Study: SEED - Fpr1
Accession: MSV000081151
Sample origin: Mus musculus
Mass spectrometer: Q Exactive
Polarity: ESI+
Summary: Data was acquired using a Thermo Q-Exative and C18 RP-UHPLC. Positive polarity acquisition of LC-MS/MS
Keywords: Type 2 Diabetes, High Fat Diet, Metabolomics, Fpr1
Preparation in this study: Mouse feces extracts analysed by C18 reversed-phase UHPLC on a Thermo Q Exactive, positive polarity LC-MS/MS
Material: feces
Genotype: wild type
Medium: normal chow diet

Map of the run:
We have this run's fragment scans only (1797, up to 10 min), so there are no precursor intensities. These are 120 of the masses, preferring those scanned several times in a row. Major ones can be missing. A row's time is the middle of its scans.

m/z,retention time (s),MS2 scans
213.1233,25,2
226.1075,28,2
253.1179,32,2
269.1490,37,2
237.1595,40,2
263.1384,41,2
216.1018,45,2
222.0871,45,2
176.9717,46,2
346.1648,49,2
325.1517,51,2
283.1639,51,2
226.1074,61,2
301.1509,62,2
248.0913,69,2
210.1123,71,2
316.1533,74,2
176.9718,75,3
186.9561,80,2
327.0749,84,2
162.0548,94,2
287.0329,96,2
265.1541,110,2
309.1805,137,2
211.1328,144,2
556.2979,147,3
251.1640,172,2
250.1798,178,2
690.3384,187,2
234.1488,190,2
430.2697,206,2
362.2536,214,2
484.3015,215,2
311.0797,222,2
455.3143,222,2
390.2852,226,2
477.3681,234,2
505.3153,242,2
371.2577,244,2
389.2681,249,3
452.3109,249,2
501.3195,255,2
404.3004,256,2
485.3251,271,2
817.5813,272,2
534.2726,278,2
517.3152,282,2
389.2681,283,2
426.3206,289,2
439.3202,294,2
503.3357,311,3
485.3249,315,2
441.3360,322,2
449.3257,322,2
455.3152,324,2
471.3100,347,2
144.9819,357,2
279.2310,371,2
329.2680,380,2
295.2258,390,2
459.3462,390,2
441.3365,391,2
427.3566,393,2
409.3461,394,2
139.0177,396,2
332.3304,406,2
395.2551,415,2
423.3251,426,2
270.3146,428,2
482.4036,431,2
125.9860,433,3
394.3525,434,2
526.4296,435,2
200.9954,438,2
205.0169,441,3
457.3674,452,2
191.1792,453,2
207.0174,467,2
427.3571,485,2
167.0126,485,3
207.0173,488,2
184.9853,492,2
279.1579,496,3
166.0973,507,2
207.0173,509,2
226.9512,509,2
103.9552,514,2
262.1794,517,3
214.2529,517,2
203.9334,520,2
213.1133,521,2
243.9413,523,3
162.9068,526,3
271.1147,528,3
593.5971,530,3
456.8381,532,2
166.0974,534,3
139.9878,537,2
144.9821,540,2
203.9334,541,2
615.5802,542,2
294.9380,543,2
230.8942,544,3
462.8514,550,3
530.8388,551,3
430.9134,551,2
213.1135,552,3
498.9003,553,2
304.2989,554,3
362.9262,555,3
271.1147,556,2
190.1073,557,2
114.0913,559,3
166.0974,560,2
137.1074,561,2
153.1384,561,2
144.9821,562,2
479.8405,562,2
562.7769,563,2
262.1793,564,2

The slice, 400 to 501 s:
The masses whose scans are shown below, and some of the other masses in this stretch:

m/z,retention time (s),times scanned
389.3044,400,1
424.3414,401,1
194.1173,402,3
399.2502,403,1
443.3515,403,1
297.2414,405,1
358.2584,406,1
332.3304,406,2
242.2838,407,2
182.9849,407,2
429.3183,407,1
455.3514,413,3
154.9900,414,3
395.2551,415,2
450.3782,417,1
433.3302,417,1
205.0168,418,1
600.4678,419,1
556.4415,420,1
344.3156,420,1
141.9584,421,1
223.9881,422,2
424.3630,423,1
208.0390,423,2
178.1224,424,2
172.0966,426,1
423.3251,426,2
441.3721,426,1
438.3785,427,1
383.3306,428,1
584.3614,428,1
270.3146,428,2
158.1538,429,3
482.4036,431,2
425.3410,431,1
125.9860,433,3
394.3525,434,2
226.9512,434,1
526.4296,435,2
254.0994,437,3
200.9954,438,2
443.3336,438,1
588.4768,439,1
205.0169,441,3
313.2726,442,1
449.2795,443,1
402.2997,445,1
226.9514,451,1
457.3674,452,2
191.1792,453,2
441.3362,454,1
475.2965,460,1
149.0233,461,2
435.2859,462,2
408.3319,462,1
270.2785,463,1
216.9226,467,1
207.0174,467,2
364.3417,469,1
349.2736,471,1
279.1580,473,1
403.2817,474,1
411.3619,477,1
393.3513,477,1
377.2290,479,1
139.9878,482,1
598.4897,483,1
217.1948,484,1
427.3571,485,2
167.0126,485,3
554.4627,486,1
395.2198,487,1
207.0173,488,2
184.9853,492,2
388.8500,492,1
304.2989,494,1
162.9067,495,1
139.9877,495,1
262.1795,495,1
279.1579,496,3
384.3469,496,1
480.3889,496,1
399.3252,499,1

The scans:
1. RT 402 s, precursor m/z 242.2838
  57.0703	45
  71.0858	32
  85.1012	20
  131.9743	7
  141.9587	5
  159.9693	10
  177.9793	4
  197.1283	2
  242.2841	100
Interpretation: Ion formula C16H36N+; adduct and structure open. Likely class: Organonitrogen compounds.
Annotated peaks:
242.2841 C16H36N+ (precursor)
85.1012 C6H13+
71.0858 C5H11+
57.0703 C4H9+

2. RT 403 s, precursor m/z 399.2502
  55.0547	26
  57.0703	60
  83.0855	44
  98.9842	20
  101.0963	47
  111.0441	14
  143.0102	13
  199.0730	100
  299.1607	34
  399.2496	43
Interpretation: [M+H]+ of C18H39O7P: Tri(butoxyethyl)phosphate, CCCCOCCOP(=O)(OCCOCCCC)OCCOCCCC. Likely class: Organic phosphoric acids and derivatives.
Annotated peaks:
399.2496 C18H40O7P+ (precursor)
299.1607 C12H28O6P+
199.0730 C6H16O5P+
143.0102 C2H8O5P+
111.0441 C6H7O2+
101.0963 C6H13O+
98.9842 H4O4P+
83.0855 C6H11+
57.0703 C4H9+
55.0547 C4H7+
Structure candidates for C18H39O7P [M+H]+, most likely first:
Tri(butoxyethyl)phosphate, CCCCOCCOP(=O)(OCCOCCCC)OCCOCCCC 96%
not listed 4%

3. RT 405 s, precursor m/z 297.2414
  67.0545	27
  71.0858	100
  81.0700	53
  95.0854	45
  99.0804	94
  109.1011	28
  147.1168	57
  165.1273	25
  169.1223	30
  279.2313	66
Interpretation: Likely formula C18H32O3 ([M+H]+, ion C18H33O3+). Likely class: Fatty Acyls.
Annotated peaks:
279.2313 C18H31O2+
169.1223 C10H17O2+
165.1273 C11H17O+
147.1168 C11H15+
109.1011 C8H13+
99.0804 C6H11O+
95.0854 C7H11+
81.0700 C6H9+
71.0858 C5H11+
67.0545 C5H7+

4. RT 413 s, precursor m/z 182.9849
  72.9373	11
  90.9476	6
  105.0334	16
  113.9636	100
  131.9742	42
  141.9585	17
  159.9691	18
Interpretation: Reads as inorganic or metal-containing ion.

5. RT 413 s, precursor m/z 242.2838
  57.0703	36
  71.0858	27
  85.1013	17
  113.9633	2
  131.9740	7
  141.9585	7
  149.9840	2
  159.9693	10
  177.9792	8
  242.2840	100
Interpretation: Ion formula C16H36N+; adduct and structure open. Likely class: Organonitrogen compounds.
Annotated peaks:
242.2840 C16H36N+ (precursor)
85.1013 C6H13+
71.0858 C5H11+
57.0703 C4H9+

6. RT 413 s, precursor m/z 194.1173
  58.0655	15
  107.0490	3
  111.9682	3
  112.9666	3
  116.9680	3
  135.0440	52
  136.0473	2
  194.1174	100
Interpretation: [M]+ of C11H16NO2; best candidate, uncertain: (4-carboxyphenyl)methyl-trimethylazanium, C[N+](C)(C)Cc1ccc(C(=O)O)cc1.
Annotated peaks:
194.1174 C11H16NO2+ (precursor)
135.0440 C8H7O2+
107.0490 C7H7O+
58.0655 C3H8N+
Structure candidates for C11H16NO2 [M]+, most likely first:
(4-carboxyphenyl)methyl-trimethylazanium, C[N+](C)(C)Cc1ccc(C(=O)O)cc1 58%
(3-carboxyphenyl)methyl-trimethylazanium, C[N+](C)(C)Cc1cccc(C(=O)O)c1 6%
not listed 36%

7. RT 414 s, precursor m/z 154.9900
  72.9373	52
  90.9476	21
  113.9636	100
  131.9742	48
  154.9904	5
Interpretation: Reads as inorganic or metal-containing ion.

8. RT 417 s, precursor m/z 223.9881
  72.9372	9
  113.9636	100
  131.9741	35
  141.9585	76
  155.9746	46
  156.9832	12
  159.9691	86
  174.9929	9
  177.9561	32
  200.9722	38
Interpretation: Reads as inorganic or metal-containing ion.

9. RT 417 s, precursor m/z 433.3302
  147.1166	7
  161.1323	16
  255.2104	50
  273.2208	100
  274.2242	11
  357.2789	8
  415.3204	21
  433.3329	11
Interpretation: Ion formula C27H45O4+; adduct and structure open.
Annotated peaks:
433.3329 C27H45O4+ (precursor)
415.3204 C27H43O3+
357.2789 C24H37O2+
273.2208 C19H29O+
255.2104 C19H27+
161.1323 C12H17+
147.1166 C11H15+

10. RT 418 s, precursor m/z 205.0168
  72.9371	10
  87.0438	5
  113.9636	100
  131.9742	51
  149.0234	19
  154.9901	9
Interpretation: Reads as inorganic or metal-containing ion.

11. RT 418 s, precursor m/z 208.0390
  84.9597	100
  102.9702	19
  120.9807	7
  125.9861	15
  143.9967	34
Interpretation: Reads as calcium adduct ion (CaC7H10N3O2+).

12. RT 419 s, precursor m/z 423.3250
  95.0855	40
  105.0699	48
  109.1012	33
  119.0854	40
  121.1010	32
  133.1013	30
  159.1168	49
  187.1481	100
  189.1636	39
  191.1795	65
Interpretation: Ion formula C29H43O2+; adduct and structure open.
Annotated peaks:
191.1795 C14H23+
189.1636 C14H21+
187.1481 C14H19+
159.1168 C12H15+
133.1013 C10H13+
121.1010 C9H13+
119.0854 C9H11+
109.1012 C8H13+
105.0699 C8H9+
95.0855 C7H11+

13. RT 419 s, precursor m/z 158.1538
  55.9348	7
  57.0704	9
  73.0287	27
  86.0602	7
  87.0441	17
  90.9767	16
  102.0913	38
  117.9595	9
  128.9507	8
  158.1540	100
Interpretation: Tentative composition C9H20NO+.

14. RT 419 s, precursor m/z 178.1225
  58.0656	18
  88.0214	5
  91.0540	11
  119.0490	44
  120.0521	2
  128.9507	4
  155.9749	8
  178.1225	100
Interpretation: Ion formula C11H16NO+; adduct and structure open.
Annotated peaks:
178.1225 C11H16NO+ (precursor)
119.0490 C8H7O+
91.0540 C7H7+
58.0656 C3H8N+
Structure candidates for C11H16NO [M]+, most likely first:
(3-formylphenyl)methyl-trimethylazanium, C[N+](C)(C)Cc1cccc(C=O)c1 34%
(2-formylphenyl)methyl-trimethylazanium, C[N+](C)(C)Cc1ccccc1C=O 27%
trimethyl(phenacyl)azanium, C[N+](C)(C)CC(=O)c1ccccc1 16%
(4-formylphenyl)methyl-trimethylazanium, C[N+](C)(C)Cc1ccc(C=O)cc1 4%
not listed 19%

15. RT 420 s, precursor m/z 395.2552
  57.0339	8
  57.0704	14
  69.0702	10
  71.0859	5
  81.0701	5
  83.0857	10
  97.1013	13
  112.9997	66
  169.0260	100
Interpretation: Formula candidates: C19H40O6P+, score 0.64; C24H36NaO3+, score 0.11. If right, neutral C19H39O6P, [M+H]+. Under C19H40O6P+: assigned product ions: 169.0260 C4H10O5P+, 112.9997 CH6O4P+, 97.1013 C7H13+, 83.0857 C6H11+, 81.0701 C6H9+, 71.0859 C5H11+, 69.0702 C5H9+, 57.0704 C4H9+, 57.0339 C3H5O+. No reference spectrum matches.

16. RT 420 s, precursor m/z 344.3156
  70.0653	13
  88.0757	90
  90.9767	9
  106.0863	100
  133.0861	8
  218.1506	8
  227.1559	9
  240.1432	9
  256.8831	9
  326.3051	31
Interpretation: Likely formula C20H41NO3 ([M+H]+, ion C20H42NO3+).
Annotated peaks:
326.3051 C20H40NO2+
106.0863 C4H12NO2+
88.0757 C4H10NO+
70.0653 C4H8N+
Structure candidates for C20H41NO3 [M+H]+, most likely first:
N,N-bis(2-hydroxyethyl)hexadecanamide, CCCCCCCCCCCCCCCC(=O)N(CCO)CCO 28%
not listed 72%

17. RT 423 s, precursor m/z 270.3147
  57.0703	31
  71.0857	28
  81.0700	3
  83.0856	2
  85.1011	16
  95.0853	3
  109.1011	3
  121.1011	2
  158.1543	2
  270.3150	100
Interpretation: Ion formula C18H40N+; adduct and structure open. Likely class: Organonitrogen compounds.
Annotated peaks:
270.3150 C18H40N+ (precursor)
85.1011 C6H13+
83.0856 C6H11+
71.0857 C5H11+
57.0703 C4H9+

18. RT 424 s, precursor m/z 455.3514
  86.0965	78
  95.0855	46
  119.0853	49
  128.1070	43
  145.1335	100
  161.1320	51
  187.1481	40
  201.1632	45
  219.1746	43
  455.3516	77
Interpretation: Small ions: 161.1320 C12H17+, 145.1335 C7H17N2O+, 128.1070 C7H14NO+, 119.0853 C9H11+, 95.0855 C7H11+, 86.0965 C5H12N+. Often a marker: 86.0965 (leucine or isoleucine immonium); isomers are possible. Formula: undetermined. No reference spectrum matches.

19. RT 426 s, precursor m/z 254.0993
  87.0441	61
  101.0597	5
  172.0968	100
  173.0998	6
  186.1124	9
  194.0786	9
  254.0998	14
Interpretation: [M+Na]+ of C10H17NO5; best candidate, uncertain: 2-[acetyl(2-acetyloxyethyl)amino]ethyl acetate, CC(=O)OCCN(CCOC(C)=O)C(C)=O. Likely class: Carboxylic acids and derivatives.
Annotated peaks:
254.0998 C10H17NNaO5+ (precursor)
194.0786 C8H13NNaO3+
186.1124 C9H16NO3+
172.0968 C8H14NO3+
101.0597 C5H9O2+
87.0441 C4H7O2+
Structure candidates for C10H17NO5 [M+Na]+, most likely first:
2-[acetyl(2-acetyloxyethyl)amino]ethyl acetate, CC(=O)OCCN(CCOC(C)=O)C(C)=O 65%
not listed 35%

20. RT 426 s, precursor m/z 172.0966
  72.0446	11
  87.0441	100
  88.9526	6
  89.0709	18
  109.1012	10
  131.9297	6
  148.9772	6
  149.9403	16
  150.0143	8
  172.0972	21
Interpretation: Ion formula C8H14NO3+; adduct and structure open.
Annotated peaks:
172.0972 C8H14NO3+ (precursor)
87.0441 C4H7O2+
72.0446 C3H6NO+

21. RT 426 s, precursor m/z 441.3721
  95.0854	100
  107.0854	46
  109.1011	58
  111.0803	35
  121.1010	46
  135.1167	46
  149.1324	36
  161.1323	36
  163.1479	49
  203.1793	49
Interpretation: Ion formula C30H49O2+; adduct and structure open.
Annotated peaks:
203.1793 C15H23+
163.1479 C12H19+
161.1323 C12H17+
149.1324 C11H17+
135.1167 C10H15+
121.1010 C9H13+
111.0803 C7H11O+
109.1011 C8H13+
107.0854 C8H11+
95.0854 C7H11+

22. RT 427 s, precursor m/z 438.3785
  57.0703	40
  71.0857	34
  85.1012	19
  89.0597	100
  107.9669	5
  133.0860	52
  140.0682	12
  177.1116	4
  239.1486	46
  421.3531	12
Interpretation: Likely formula C23H48O6 ([M+NH4]+, ion C23H52NO6+). Likely class: Organooxygen compounds.
Annotated peaks:
421.3531 C23H49O6+
239.1486 C10H23O6+
85.1012 C6H13+
71.0857 C5H11+
57.0703 C4H9+

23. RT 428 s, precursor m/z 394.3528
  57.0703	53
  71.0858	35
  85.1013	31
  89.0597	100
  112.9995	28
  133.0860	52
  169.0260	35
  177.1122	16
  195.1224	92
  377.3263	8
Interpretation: Likely formula C21H44O5 ([M+NH4]+, ion C21H48NO5+).
Annotated peaks:
377.3263 C21H45O5+
195.1224 C8H19O5+
85.1013 C6H13+
71.0858 C5H11+
57.0703 C4H9+

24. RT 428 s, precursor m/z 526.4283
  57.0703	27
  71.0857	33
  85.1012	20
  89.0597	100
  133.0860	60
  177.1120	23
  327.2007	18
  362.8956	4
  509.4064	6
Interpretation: Likely CCCCCCCCCCCCCOCCOCCOCCOCCOCCOCCOCCO or a close isomer (C27H56O8, [M+NH4]+).
Annotated peaks:
509.4064 C27H57O8+
327.2007 C14H31O8+
85.1012 C6H13+
71.0857 C5H11+
57.0703 C4H9+

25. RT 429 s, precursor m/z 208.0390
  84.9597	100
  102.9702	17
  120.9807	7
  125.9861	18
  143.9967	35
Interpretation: Reads as calcium adduct ion (CaC7H10N3O2+).

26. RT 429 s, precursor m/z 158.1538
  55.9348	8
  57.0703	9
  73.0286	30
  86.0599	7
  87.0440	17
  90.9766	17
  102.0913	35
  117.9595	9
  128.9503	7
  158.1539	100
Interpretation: Tentative composition C9H20NO+.

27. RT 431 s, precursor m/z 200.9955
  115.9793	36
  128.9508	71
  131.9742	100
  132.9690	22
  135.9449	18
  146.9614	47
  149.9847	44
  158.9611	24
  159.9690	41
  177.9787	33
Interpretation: Reads as inorganic or metal-containing ion.

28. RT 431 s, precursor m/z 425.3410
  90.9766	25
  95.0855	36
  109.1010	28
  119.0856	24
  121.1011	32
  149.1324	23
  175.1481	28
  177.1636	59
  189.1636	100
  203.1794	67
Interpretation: Ion formula C29H45O2+; adduct and structure open. Likely class: Prenol lipids.
Annotated peaks:
203.1794 C15H23+
189.1636 C14H21+
177.1636 C13H21+
175.1481 C13H19+
149.1324 C11H17+
121.1011 C9H13+
119.0856 C9H11+
109.1010 C8H13+
95.0855 C7H11+

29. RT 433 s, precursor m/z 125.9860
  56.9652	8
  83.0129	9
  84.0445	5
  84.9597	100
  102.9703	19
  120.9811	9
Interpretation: Reads as calcium adduct ion (CaC3H4NO2+).

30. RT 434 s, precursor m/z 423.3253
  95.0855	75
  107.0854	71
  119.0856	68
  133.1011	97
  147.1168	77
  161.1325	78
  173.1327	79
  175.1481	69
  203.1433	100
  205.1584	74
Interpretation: Ion formula C29H43O2+; adduct and structure open. This scan alone may not settle the call.
Annotated peaks:
205.1584 C14H21O+
203.1433 C14H19O+
175.1481 C13H19+
173.1327 C13H17+
161.1325 C12H17+
147.1168 C11H15+
133.1011 C10H13+
119.0856 C9H11+
107.0854 C8H11+
95.0855 C7H11+

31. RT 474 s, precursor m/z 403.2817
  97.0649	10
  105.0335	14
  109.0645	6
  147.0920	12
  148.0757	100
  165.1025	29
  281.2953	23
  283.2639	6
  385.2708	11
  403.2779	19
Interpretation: Losses from the precursor: H2O to 385.2708. Small ions: 165.1025 C9H13N2O+, 147.0920 C9H11N2+, 97.0649 C6H9O+. Formula: undetermined. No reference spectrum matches.

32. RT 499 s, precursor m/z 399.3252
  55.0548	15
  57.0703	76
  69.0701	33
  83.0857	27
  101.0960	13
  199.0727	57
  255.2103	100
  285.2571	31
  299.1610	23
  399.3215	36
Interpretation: Likely formula C27H42O2 ([M+H]+, ion C27H43O2+).
Annotated peaks:
399.3215 C27H43O2+ (precursor)
285.2571 C21H33+
255.2103 C19H27+
101.0960 C6H13O+
83.0857 C6H11+
69.0701 C5H9+
57.0703 C4H9+
55.0548 C4H7+

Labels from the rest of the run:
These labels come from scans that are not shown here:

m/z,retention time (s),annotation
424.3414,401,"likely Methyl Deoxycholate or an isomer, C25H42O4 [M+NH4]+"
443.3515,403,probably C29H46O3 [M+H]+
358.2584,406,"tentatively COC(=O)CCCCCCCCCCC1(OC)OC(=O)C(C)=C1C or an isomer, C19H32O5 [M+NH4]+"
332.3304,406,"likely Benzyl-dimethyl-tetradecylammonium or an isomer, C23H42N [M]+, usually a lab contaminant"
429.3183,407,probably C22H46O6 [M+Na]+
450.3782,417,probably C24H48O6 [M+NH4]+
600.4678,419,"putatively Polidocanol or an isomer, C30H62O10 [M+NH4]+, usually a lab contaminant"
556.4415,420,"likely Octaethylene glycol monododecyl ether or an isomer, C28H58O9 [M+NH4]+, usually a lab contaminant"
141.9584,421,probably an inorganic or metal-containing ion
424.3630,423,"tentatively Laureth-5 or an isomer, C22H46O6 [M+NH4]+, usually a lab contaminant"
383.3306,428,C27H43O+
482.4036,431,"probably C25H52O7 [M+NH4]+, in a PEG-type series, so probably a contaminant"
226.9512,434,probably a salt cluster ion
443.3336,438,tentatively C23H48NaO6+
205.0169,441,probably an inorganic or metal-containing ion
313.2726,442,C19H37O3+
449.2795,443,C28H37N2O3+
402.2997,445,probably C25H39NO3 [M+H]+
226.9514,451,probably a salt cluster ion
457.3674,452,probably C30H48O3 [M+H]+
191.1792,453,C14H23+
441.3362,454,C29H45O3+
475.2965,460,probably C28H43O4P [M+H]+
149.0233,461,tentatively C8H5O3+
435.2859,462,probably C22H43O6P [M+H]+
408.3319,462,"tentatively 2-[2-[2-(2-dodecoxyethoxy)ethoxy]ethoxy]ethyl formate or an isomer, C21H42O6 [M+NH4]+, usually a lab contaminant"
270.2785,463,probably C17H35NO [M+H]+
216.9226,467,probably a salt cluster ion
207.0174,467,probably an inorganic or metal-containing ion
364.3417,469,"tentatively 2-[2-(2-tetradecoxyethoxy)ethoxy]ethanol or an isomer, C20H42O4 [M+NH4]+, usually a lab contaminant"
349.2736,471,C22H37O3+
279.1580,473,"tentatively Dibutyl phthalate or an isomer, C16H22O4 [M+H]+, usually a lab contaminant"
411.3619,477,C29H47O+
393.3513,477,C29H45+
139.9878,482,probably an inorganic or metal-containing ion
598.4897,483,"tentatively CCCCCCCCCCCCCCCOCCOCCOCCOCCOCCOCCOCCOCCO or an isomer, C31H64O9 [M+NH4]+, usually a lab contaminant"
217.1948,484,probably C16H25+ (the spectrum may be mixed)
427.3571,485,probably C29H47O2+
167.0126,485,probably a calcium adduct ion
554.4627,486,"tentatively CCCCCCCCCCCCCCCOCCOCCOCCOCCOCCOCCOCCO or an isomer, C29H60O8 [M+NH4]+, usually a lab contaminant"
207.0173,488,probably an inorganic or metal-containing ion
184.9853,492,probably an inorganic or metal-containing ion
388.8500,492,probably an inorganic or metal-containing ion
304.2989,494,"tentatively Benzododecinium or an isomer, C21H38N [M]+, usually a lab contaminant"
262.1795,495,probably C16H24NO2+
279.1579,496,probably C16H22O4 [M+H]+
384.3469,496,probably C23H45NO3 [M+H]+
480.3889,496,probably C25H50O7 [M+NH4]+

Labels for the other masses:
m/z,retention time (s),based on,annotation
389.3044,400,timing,probably [M+H-H2O]+ of the molecule that gives 424.3414 (likely Methyl Deoxycholate or an isomer)
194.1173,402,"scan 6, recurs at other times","tentatively (4-carboxyphenyl)methyl-trimethylazanium, C11H16NO2 [M]+, usually a lab contaminant (perhaps background, or a peak's tail)"
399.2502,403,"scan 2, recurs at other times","Tri(butoxyethyl)phosphate, C18H39O7P [M+H]+, usually a lab contaminant (perhaps background, or a peak's tail)"
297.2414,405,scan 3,probably C18H32O3 [M+H]+
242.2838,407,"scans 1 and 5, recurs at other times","C16H36N+ (perhaps background, or a peak's tail)"
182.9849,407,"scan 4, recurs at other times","probably an inorganic or metal-containing ion (perhaps background, or a peak's tail)"
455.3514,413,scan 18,unknown
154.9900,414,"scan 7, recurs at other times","probably an inorganic or metal-containing ion (perhaps background, or a peak's tail)"
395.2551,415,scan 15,unknown
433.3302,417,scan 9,C27H45O4+
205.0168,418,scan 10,probably an inorganic or metal-containing ion
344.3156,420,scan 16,probably C20H41NO3 [M+H]+
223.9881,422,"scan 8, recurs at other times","probably an inorganic or metal-containing ion (perhaps background, or a peak's tail)"
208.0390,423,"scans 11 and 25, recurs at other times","probably a calcium adduct ion (perhaps background, or a peak's tail)"
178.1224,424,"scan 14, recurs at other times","C11H16NO+ (perhaps background, or a peak's tail)"
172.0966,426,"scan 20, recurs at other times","C8H14NO3+ (perhaps background, or a peak's tail)"
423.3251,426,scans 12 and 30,C29H43O2+
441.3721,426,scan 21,C30H49O2+
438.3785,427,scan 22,"probably C23H48O6 [M+NH4]+, in a PEG-type series, so probably a contaminant"
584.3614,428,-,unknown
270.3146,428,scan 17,C18H40N+
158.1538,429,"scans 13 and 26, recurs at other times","tentatively C9H20NO+ (perhaps background, or a peak's tail)"
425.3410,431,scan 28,C29H45O2+
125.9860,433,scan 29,probably a calcium adduct ion
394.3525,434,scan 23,"probably C21H44O5 [M+NH4]+, in a PEG-type series, so probably a contaminant"
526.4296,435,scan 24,"likely CCCCCCCCCCCCCOCCOCCOCCOCCOCCOCCOCCO or an isomer, C27H56O8 [M+NH4]+, usually a lab contaminant"
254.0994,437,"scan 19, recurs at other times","tentatively 2-[acetyl(2-acetyloxyethyl)amino]ethyl acetate, C10H17NO5 [M+Na]+, usually a lab contaminant (perhaps background, or a peak's tail)"
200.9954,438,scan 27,probably an inorganic or metal-containing ion
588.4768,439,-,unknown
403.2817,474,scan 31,unknown
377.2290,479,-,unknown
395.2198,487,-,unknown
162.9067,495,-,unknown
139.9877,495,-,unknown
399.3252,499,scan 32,probably C27H42O2 [M+H]+

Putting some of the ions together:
- At 401 s, 2 masses probably come from one molecule, likely Methyl Deoxycholate or an isomer (C25H42O4): 424.3414 [M+NH4]+ and 389.3044 [M+H-H2O]+.